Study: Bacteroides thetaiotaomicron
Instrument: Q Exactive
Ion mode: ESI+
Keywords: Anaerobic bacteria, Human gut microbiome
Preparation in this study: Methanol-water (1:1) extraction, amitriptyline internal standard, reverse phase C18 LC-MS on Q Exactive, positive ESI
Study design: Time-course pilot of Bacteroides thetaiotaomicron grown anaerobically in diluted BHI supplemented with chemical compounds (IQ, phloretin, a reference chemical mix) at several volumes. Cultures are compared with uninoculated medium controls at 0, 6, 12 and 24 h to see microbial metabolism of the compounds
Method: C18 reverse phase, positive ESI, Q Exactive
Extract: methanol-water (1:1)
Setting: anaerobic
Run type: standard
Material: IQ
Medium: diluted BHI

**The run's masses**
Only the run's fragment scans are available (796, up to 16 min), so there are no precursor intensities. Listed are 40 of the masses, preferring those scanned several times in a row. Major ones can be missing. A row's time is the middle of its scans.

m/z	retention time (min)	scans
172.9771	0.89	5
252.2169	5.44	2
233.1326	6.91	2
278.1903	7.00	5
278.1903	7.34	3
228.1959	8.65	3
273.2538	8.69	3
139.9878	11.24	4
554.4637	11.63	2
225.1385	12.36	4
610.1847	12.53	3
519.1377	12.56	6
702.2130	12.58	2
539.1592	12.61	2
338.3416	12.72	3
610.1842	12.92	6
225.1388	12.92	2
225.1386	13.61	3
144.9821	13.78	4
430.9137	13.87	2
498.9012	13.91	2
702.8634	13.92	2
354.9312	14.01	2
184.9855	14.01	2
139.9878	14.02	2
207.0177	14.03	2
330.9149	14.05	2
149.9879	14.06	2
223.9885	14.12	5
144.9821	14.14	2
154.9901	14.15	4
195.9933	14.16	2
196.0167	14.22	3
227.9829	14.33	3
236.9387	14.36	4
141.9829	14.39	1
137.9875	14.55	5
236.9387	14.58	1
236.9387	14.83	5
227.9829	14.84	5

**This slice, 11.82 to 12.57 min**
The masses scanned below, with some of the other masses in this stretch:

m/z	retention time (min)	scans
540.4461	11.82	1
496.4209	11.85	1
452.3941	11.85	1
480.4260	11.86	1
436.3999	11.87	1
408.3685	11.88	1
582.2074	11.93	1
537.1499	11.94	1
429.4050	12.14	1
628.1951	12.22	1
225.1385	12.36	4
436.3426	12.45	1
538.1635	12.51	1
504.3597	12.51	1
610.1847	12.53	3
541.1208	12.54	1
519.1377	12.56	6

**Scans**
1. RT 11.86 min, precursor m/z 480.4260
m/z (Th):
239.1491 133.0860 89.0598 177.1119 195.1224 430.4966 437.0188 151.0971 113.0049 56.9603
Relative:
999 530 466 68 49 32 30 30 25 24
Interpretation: [M+NH4]+ of C26H54O6; a weak lead is 2-[2-[2-[2-(2-hexadecoxyethoxy)ethoxy]ethoxy]ethoxy]ethanol, CCCCCCCCCCCCCCCCOCCOCCOCCOCCOCCO or something close to it. Likely class: Organooxygen compounds.

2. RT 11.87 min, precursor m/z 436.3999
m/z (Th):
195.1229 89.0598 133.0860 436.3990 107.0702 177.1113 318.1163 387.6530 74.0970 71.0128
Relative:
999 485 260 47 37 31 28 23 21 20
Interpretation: [M+NH4]+ of C24H50O5; a weak lead is 2-[2-[2-(2-hexadecoxyethoxy)ethoxy]ethoxy]ethanol, CCCCCCCCCCCCCCCCOCCOCCOCCOCCO or something close to it.

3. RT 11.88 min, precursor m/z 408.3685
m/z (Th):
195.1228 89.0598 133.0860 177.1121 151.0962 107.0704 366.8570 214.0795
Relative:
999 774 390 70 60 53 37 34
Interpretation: Peaks explained: 195.1228 C8H19O5+, 151.0962 C6H15O4+. [M+NH4]+ of C22H46O5; a weak lead is 2-[2-[2-(2-tetradecoxyethoxy)ethoxy]ethoxy]ethanol, CCCCCCCCCCCCCCOCCOCCOCCOCCO or something close to it.

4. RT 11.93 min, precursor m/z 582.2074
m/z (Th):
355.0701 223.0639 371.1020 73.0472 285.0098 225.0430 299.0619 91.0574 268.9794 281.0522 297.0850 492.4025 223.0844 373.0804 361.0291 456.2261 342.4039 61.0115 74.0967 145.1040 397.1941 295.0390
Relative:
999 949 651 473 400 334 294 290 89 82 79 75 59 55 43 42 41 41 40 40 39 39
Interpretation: Reads as siloxane background ion.

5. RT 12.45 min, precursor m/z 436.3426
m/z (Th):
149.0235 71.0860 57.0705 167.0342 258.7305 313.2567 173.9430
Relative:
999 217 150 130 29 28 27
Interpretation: Likely formula C26H42O4 ([M+NH4]+, ion C26H46NO4+). Likely class: Benzene and substituted derivatives.
Ranked candidates for C26H42O4 [M+NH4]+: Dinonyl phthalate, CCCCCCCCCOC(=O)c1ccccc1C(=O)OCCCCCCCCC: 0.11; Octyl decyl phthalate, CCCCCCCCCCOC(=O)c1ccccc1C(=O)OCCCCCCCC: 0.05; 1-O-heptyl 2-O-undecyl benzene-1,2-dicarboxylate, CCCCCCCCCCCOC(=O)c1ccccc1C(=O)OCCCCCCC: 0.04; bis(2-ethylheptyl) benzene-1,2-dicarboxylate, CCCCCC(CC)COC(=O)c1ccccc1C(=O)OCC(CC)CCCCC: 0.03; something else: 0.77

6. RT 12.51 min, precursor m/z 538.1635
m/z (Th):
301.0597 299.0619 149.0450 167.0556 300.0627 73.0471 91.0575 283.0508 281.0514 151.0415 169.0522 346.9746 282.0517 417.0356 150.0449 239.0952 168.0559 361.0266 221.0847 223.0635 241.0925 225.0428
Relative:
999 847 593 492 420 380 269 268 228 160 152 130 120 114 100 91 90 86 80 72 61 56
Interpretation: Not annotated.

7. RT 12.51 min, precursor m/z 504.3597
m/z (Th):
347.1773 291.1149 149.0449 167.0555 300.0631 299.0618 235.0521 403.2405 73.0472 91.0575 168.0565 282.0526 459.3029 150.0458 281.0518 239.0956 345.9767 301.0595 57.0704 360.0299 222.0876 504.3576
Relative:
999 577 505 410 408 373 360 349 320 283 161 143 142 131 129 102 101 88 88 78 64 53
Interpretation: Losses from the precursor: C2H7N to 459.3029.

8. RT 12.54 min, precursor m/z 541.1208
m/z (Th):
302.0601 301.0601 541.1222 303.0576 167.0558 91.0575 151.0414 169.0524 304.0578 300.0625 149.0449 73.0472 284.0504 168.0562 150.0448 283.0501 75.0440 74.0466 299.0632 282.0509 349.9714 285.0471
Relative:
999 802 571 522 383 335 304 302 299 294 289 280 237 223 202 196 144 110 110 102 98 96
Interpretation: Formula candidates: C25H25N4O6S2+ 0.09.

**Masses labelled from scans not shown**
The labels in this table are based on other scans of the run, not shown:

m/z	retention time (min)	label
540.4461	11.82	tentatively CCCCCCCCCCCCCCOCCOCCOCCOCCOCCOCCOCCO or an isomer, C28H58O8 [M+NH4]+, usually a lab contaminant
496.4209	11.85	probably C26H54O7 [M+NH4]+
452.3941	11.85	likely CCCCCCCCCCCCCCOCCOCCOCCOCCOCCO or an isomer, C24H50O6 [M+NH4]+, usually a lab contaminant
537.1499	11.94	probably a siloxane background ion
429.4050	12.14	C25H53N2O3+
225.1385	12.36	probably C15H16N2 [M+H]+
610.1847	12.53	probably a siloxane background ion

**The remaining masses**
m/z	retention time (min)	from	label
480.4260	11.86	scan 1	tentatively 2-[2-[2-[2-(2-hexadecoxyethoxy)ethoxy]ethoxy]ethoxy]ethanol or an isomer, C26H54O6 [M+NH4]+, usually a lab contaminant
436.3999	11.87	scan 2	tentatively 2-[2-[2-(2-hexadecoxyethoxy)ethoxy]ethoxy]ethanol or an isomer, C24H50O5 [M+NH4]+, usually a lab contaminant
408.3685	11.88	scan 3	tentatively 2-[2-[2-(2-tetradecoxyethoxy)ethoxy]ethoxy]ethanol or an isomer, C22H46O5 [M+NH4]+, usually a lab contaminant
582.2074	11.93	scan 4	probably a siloxane background ion
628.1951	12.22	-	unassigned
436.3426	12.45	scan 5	probably C26H42O4 [M+NH4]+
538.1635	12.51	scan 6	unassigned
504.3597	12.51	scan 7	unassigned
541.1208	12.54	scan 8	unassigned
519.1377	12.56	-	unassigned